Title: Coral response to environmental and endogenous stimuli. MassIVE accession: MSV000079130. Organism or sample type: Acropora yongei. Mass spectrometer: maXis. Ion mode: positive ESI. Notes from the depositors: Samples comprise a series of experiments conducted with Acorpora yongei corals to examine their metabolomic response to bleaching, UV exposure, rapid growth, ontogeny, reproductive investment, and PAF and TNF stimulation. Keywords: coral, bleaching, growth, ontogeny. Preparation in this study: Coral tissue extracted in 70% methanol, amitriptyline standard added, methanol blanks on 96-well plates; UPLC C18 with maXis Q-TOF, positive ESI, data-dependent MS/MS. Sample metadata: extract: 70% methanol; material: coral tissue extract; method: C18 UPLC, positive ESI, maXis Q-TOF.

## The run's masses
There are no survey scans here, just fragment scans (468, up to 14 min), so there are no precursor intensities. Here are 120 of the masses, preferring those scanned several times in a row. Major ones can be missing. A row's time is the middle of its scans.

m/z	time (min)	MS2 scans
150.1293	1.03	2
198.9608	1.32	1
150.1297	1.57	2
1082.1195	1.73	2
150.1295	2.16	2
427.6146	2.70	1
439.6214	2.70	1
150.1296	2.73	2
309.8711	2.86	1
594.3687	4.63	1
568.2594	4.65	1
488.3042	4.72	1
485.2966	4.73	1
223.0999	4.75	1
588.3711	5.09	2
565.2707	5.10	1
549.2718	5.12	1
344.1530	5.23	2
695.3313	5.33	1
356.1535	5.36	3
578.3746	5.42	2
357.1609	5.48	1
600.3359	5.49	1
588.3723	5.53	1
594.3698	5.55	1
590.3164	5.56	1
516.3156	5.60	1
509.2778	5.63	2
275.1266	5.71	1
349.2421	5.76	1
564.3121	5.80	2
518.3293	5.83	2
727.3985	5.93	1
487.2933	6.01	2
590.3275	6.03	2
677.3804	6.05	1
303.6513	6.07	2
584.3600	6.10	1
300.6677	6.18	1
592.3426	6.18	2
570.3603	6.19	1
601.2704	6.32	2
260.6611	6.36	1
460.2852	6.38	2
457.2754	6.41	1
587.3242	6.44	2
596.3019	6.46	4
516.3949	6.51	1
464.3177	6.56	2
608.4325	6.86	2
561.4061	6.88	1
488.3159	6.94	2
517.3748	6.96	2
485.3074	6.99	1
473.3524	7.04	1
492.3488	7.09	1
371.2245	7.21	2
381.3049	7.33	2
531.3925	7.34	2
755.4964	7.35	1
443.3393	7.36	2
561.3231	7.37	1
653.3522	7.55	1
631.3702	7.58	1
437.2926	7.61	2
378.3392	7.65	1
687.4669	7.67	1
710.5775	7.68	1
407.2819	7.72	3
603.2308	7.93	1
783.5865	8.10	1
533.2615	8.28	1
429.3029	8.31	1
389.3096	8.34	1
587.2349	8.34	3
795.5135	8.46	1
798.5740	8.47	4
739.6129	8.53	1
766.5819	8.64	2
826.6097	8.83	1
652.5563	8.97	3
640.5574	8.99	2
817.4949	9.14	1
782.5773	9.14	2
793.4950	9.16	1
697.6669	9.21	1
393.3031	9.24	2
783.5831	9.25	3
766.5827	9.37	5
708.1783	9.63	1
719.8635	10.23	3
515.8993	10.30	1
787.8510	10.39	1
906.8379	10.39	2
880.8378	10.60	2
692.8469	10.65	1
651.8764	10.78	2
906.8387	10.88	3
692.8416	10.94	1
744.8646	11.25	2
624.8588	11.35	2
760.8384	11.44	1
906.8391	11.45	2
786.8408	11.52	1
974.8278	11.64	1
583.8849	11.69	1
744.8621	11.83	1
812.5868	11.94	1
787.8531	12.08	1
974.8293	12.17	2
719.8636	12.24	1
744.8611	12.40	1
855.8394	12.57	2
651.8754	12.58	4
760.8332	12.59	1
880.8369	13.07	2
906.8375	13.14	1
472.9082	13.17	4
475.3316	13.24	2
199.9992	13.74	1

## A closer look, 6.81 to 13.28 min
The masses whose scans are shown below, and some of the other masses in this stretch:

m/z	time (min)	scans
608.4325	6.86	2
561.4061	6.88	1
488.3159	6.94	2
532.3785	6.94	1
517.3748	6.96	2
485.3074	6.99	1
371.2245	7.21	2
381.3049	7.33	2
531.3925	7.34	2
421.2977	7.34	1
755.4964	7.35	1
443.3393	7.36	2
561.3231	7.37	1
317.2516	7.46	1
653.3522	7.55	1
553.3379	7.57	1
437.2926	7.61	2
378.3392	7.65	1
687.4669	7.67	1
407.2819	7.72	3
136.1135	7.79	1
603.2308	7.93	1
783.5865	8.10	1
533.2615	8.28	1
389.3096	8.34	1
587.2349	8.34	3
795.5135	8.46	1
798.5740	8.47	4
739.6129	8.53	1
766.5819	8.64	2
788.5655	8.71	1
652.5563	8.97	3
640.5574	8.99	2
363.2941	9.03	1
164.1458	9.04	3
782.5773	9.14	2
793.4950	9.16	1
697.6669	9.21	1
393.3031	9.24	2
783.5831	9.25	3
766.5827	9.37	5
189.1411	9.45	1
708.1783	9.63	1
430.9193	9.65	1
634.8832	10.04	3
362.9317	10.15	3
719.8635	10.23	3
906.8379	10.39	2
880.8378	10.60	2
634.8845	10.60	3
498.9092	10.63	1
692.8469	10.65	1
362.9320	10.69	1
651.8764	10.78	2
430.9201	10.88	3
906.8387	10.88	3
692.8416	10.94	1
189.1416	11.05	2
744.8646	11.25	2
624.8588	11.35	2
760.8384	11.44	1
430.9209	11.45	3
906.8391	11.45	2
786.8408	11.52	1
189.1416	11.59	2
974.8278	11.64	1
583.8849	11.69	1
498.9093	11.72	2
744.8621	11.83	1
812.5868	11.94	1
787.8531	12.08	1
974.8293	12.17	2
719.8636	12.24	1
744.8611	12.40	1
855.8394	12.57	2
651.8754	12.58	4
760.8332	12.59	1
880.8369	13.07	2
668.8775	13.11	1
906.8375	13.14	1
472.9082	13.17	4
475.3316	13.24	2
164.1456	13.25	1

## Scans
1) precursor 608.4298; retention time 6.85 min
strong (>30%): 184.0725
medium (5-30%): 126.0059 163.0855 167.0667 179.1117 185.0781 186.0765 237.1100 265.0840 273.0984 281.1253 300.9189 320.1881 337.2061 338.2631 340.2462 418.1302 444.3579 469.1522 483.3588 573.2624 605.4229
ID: Probably PC 23:0, C31H62NO8P, as [M+H]+. (p = 0.75).
Peak assignments: m/z 483.3588 C28H52O4P+; m/z 444.3579 C25H51NO3P+; m/z 340.2462 C19H34NO4+; m/z 320.1881 C18H26NO4+; m/z 237.1100 C13H17O4+; m/z 184.0725 C5H15NO4P+

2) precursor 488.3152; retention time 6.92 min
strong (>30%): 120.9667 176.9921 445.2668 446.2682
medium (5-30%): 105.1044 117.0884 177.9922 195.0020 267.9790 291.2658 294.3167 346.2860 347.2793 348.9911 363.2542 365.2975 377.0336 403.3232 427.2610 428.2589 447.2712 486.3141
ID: Tentatively the lipid LPE O-18:1 (C23H48NO6P, [M+Na]+). (p = 0.58).
Peak assignments: m/z 445.2668 C21H43NaO6P+; m/z 427.2610 C21H41NaO5P+; m/z 294.3167 C20H40N+; m/z 195.0020 C3H9NaO6P+; m/z 176.9921 C3H7NaO5P+; m/z 120.9667 C2H2O4P+

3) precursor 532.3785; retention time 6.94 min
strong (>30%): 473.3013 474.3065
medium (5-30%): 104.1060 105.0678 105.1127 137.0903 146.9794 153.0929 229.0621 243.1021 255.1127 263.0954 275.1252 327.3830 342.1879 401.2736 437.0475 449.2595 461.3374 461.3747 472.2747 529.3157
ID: Tentatively the lipid LPC O-18:0 (C26H56NO6P, [M+Na]+). (p = 0.58).
Peak assignments: m/z 473.3013 C23H47NaO6P+; m/z 461.3747 C26H54O4P+; m/z 104.1060 C5H14NO+

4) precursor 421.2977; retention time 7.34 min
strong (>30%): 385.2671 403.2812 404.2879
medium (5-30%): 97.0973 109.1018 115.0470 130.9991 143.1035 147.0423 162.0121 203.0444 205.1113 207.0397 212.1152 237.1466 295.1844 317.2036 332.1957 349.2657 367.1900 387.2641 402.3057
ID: Ion formula probably C25H41O5+. This scan alone may not settle the call. Much of the strong signal is not assigned to this ion.

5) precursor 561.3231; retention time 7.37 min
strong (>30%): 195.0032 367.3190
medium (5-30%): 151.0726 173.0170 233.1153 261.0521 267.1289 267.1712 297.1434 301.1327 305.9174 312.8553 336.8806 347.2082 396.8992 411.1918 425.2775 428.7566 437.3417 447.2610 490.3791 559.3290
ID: Ion formula probably C26H51NaO9P+.
Peak assignments: m/z 437.3417 C23H50O5P+; m/z 151.0726 C7H12NaO2+

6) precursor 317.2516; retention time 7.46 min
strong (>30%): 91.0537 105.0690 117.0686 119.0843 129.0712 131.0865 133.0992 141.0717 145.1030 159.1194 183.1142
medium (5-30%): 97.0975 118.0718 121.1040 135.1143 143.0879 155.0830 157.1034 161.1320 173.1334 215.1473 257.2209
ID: Ion formula probably C21H33O2+. This scan alone may not settle the call.

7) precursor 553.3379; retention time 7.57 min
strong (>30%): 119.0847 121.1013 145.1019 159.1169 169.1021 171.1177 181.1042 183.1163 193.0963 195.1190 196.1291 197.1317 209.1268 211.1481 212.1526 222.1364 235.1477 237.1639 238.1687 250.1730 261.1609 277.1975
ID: Ion formula probably C30H49O9+. (p = 0.60).
Peak assignments: m/z 277.1975 C21H25+; m/z 261.1609 C20H21+; m/z 237.1639 C18H21+; m/z 235.1477 C18H19+; m/z 211.1481 C16H19+; m/z 197.1317 C15H17+; m/z 195.1190 C15H15+; m/z 183.1163 C14H15+; m/z 171.1177 C13H15+; m/z 169.1021 C13H13+; m/z 159.1169 C12H15+; m/z 145.1019 C11H13+; m/z 121.1013 C9H13+; m/z 119.0847 C9H11+

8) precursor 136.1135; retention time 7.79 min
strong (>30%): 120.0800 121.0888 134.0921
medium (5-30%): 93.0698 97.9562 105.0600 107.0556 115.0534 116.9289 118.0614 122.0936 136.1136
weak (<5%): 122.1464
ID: Ion formula probably C9H14N+. This scan alone may not settle the call. (p = 0.84).
Peak assignments: m/z 136.1136 precursor; m/z 120.0800 C8H10N+; m/z 93.0698 C7H9+

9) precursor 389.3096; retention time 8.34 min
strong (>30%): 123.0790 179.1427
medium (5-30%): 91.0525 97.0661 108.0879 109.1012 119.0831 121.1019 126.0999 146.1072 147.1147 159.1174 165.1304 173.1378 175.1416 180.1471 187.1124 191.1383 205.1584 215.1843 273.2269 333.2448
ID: Ion formula probably C25H41O3+. This scan alone may not settle the call. (p = 0.72).
Peak assignments: m/z 333.2448 C21H33O3+; m/z 205.1584 C14H21O+; m/z 187.1124 C13H15O+; m/z 179.1427 C12H19O+; m/z 159.1174 C12H15+; m/z 123.0790 C8H11O+; m/z 121.1019 C9H13+; m/z 109.1012 C8H13+; m/z 97.0661 C6H9O+; m/z 91.0525 C7H7+

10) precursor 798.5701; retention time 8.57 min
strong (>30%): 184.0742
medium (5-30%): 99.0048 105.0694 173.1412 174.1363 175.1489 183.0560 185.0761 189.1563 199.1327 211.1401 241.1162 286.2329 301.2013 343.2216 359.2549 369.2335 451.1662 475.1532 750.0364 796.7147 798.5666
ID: Tentatively the lipid PC 36:4;O (C44H80NO9P, [M+H]+). This scan alone may not settle the call. (p = 0.68).
Peak assignments: m/z 798.5666 precursor; m/z 359.2549 C23H35O3+; m/z 301.2013 C16H29O5+; m/z 199.1327 C11H19O3+; m/z 175.1489 C13H19+; m/z 105.0694 C8H9+

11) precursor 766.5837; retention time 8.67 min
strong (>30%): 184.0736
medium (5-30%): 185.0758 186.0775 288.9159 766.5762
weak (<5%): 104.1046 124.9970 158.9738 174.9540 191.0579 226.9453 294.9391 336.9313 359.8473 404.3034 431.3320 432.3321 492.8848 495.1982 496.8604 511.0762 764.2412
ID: Ion formula probably C44H81NO7P+. This scan alone may not settle the call. (p = 0.87)

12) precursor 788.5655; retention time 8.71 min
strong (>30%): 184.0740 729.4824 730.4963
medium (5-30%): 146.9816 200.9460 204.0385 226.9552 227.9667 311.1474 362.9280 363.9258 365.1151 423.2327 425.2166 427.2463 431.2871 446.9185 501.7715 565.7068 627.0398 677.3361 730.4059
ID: Ion formula probably C44H80NNaO7P+. This ion alone may not settle the call. (p = 0.66).
Peak assignments: m/z 729.4824 C41H71NaO7P+; m/z 204.0385 C5H12NNaO4P+; m/z 146.9816 C2H5NaO4P+

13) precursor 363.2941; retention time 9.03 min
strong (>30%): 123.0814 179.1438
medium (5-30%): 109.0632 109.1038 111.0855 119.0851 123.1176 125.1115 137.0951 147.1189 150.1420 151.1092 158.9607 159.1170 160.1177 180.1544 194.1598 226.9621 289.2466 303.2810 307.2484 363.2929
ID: Ion formula probably C23H39O3+. This scan alone may not settle the call. (p = 0.69).
Peak assignments: m/z 363.2929 precursor; m/z 179.1438 C12H19O+; m/z 159.1170 C12H15+; m/z 137.0951 C9H13O+; m/z 123.1176 C9H15+; m/z 123.0814 C8H11O+; m/z 119.0851 C9H11+; m/z 109.0632 C7H9O+

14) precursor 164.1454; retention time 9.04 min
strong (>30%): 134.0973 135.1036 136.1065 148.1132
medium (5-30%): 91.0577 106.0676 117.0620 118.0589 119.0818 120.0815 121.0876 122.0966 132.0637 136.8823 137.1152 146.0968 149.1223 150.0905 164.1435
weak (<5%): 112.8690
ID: Likely formula C11H17N ([M+H]+, ion C11H18N+). This scan alone may not settle the call. (p = 0.73).
Peak assignments: m/z 164.1435 precursor; m/z 148.1132 C10H14N+; m/z 134.0973 C9H12N+; m/z 122.0966 C8H12N+; m/z 120.0815 C8H10N+

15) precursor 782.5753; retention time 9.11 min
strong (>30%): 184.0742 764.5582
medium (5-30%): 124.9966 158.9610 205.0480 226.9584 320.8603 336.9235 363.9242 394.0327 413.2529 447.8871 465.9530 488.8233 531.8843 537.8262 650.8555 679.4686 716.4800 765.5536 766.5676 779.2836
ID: Probably PC 36:4, C44H80NO8P, as [M+H]+. (p = 0.75).
Peak assignments: m/z 764.5582 C44H79NO7P+; m/z 679.4686 C39H68O7P+

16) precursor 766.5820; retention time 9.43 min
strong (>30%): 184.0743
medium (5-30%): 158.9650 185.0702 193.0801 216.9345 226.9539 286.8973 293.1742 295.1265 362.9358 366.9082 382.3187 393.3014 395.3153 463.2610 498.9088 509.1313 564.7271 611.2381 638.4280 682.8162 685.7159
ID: Ion formula probably C44H81NO7P+. This scan alone may not settle the call. (p = 0.73).
Peak assignments: m/z 395.3153 C24H43O4+; m/z 393.3014 C24H41O4+; m/z 293.1742 C17H25O4+

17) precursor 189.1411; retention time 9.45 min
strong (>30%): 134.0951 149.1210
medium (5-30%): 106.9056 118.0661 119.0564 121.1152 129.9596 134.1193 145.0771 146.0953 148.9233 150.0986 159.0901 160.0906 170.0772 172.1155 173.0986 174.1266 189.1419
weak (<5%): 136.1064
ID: Likely formula C12H16N2 ([M+H]+, ion C12H17N2+). This scan alone may not settle the call. (p = 0.75).
Peak assignments: m/z 159.0901 C10H11N2+; m/z 146.0953 C10H12N+; m/z 145.0771 C9H9N2+; m/z 134.0951 C9H12N+; m/z 118.0661 C8H8N+

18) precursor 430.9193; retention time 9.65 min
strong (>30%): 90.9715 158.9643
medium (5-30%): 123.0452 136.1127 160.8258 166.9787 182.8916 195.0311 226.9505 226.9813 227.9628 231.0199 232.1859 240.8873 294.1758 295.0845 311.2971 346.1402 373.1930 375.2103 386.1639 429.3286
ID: Likely inorganic or metal-containing ion. This scan alone may not settle the call. (p = 0.62)

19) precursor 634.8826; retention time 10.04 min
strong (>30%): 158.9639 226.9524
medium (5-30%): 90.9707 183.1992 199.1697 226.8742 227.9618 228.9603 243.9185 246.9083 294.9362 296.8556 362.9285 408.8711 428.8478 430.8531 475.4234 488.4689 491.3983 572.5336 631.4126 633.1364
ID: Likely inorganic or metal-containing ion. This scan alone may not settle the call. (p = 0.77)

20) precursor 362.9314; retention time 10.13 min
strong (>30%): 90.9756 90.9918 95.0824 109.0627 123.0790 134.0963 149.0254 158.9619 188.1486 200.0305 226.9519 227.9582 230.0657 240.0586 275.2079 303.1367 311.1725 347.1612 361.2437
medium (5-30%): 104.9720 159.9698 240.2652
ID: Likely inorganic or metal-containing ion. This scan alone may not settle the call. (p = 0.77)

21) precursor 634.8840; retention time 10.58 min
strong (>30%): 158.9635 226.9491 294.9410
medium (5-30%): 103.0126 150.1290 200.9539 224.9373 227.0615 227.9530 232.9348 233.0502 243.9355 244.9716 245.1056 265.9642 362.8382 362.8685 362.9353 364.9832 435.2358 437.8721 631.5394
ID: Likely inorganic or metal-containing ion. This scan alone may not settle the call. (p = 0.75)

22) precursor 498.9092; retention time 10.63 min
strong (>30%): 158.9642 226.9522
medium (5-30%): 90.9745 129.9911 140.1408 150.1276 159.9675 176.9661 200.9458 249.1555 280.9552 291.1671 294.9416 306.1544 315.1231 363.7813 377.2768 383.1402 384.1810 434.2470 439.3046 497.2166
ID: Likely inorganic or metal-containing ion. This scan alone may not settle the call. (p = 0.64)

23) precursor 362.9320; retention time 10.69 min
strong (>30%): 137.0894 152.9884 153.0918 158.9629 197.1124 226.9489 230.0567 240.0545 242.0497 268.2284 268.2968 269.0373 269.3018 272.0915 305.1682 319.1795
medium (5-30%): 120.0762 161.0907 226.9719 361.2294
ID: Likely inorganic or metal-containing ion. This scan alone may not settle the call. (p = 0.76)

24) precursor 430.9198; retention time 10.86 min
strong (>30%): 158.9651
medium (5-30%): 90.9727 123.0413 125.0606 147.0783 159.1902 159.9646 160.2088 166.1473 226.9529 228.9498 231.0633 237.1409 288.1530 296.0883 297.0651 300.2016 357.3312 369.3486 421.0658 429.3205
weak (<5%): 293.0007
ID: Likely inorganic or metal-containing ion. This scan alone may not settle the call. (p = 0.59)

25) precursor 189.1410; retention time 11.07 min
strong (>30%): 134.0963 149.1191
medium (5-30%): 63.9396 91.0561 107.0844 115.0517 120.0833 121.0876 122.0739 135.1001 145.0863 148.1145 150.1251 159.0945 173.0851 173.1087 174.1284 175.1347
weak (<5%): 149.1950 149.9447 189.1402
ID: Likely formula C12H16N2 ([M+H]+, ion C12H17N2+). (p = 0.82).
Peak assignments: m/z 189.1402 precursor; m/z 173.1087 C11H13N2+; m/z 134.0963 C9H12N+; m/z 107.0844 C8H11+; m/z 91.0561 C7H7+

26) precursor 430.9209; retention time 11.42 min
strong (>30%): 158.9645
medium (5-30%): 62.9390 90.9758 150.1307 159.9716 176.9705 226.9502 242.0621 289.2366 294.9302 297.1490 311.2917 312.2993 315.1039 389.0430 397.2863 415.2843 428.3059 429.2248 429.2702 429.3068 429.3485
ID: Likely inorganic or metal-containing ion. This scan alone may not settle the call. (p = 0.65)

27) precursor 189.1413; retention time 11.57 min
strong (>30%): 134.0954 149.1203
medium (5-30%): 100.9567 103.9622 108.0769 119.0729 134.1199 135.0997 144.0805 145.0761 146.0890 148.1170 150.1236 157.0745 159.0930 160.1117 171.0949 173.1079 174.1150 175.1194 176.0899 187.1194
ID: Ion formula probably C12H17N2+. This scan alone may not settle the call. (p = 0.83).
Peak assignments: m/z 173.1079 C11H13N2+; m/z 160.1117 C11H14N+; m/z 159.0930 C10H11N2+; m/z 145.0761 C9H9N2+; m/z 144.0805 C10H10N+; m/z 134.0954 C9H12N+

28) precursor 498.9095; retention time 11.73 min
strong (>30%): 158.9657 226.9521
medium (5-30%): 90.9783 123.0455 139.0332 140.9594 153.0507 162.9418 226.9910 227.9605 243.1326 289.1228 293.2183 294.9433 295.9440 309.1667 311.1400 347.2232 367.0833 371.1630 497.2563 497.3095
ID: Likely inorganic or metal-containing ion. This scan alone may not settle the call. (p = 0.53)

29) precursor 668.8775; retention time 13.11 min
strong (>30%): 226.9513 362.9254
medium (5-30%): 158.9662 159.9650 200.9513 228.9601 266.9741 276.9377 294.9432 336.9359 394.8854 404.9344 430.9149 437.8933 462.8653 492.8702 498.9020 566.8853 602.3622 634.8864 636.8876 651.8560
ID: Likely inorganic or metal-containing ion. This scan alone may not settle the call. (p = 0.53)

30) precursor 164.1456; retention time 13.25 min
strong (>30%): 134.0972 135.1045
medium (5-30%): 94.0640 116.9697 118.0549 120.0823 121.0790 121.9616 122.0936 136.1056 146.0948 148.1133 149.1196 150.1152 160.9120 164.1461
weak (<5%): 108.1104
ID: Likely formula C11H17N ([M+H]+, ion C11H18N+). This scan alone may not settle the call. (p = 0.77).
Peak assignments: m/z 148.1133 C10H14N+; m/z 134.0972 C9H12N+; m/z 120.0823 C8H10N+; m/z 94.0640 C6H8N+

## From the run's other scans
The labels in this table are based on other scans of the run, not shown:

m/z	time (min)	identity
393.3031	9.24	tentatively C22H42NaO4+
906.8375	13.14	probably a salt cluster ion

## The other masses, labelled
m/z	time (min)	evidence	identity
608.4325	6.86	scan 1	likely PC 23:0, C31H62NO8P [M+H]+
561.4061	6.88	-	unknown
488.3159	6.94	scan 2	tentatively LPE O-18:1, C23H48NO6P [M+Na]+
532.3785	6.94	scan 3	tentatively LPC O-18:0, C26H56NO6P [M+Na]+
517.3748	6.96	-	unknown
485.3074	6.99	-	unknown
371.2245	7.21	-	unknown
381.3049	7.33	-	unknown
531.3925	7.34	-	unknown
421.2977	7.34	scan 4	tentatively C25H41O5+ (the spectrum may be mixed)
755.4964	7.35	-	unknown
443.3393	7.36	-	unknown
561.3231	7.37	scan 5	tentatively C26H51NaO9P+
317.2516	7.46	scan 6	tentatively C21H33O2+
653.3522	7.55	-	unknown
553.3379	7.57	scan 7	tentatively C30H49O9+
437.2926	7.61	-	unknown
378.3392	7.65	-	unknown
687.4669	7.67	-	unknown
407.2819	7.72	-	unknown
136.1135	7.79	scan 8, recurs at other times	tentatively C9H14N+ (perhaps background, or a peak's tail)
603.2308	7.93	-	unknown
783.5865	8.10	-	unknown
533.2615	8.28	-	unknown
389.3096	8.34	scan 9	tentatively C25H41O3+
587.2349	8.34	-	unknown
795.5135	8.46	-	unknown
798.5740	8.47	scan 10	tentatively PC 36:4;O, C44H80NO9P [M+H]+
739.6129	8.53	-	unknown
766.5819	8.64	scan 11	tentatively C44H81NO7P+
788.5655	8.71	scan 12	tentatively C44H80NNaO7P+
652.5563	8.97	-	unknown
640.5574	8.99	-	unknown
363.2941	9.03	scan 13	tentatively C23H39O3+
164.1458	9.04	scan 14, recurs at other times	probably C11H17N [M+H]+ (perhaps background, or a peak's tail)
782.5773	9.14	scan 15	likely PC 36:4, C44H80NO8P [M+H]+
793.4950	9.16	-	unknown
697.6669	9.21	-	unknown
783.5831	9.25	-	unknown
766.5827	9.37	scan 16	tentatively C44H81NO7P+
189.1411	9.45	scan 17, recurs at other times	probably C12H16N2 [M+H]+ (perhaps background, or a peak's tail)
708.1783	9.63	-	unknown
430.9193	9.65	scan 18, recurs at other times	probably an inorganic or metal-containing ion (perhaps background, or a peak's tail)
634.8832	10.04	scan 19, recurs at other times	probably an inorganic or metal-containing ion (perhaps background, or a peak's tail)
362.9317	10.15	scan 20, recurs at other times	probably an inorganic or metal-containing ion (perhaps background, or a peak's tail)
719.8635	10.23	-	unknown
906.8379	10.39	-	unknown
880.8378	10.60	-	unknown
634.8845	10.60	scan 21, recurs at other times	probably an inorganic or metal-containing ion (perhaps background, or a peak's tail)
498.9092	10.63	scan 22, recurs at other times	probably an inorganic or metal-containing ion (perhaps background, or a peak's tail)
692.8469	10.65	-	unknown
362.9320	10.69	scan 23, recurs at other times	probably an inorganic or metal-containing ion (perhaps background, or a peak's tail)
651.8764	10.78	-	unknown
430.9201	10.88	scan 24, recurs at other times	probably an inorganic or metal-containing ion (perhaps background, or a peak's tail)
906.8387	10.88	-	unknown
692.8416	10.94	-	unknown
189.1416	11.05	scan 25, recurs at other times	probably C12H16N2 [M+H]+ (perhaps background, or a peak's tail)
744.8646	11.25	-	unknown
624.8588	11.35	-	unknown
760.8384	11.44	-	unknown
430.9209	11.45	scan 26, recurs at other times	probably an inorganic or metal-containing ion (perhaps background, or a peak's tail)
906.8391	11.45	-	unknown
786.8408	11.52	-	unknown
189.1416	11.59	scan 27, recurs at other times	tentatively C12H17N2+ (perhaps background, or a peak's tail)
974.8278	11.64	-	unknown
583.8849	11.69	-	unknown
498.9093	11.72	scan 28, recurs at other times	probably an inorganic or metal-containing ion (perhaps background, or a peak's tail)
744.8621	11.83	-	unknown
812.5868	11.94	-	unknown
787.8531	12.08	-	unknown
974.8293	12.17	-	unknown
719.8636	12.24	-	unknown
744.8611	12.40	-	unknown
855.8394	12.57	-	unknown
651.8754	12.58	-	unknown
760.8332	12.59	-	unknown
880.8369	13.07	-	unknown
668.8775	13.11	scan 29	probably an inorganic or metal-containing ion
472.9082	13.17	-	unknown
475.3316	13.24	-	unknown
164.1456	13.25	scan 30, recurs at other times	probably C11H17N [M+H]+ (perhaps background, or a peak's tail)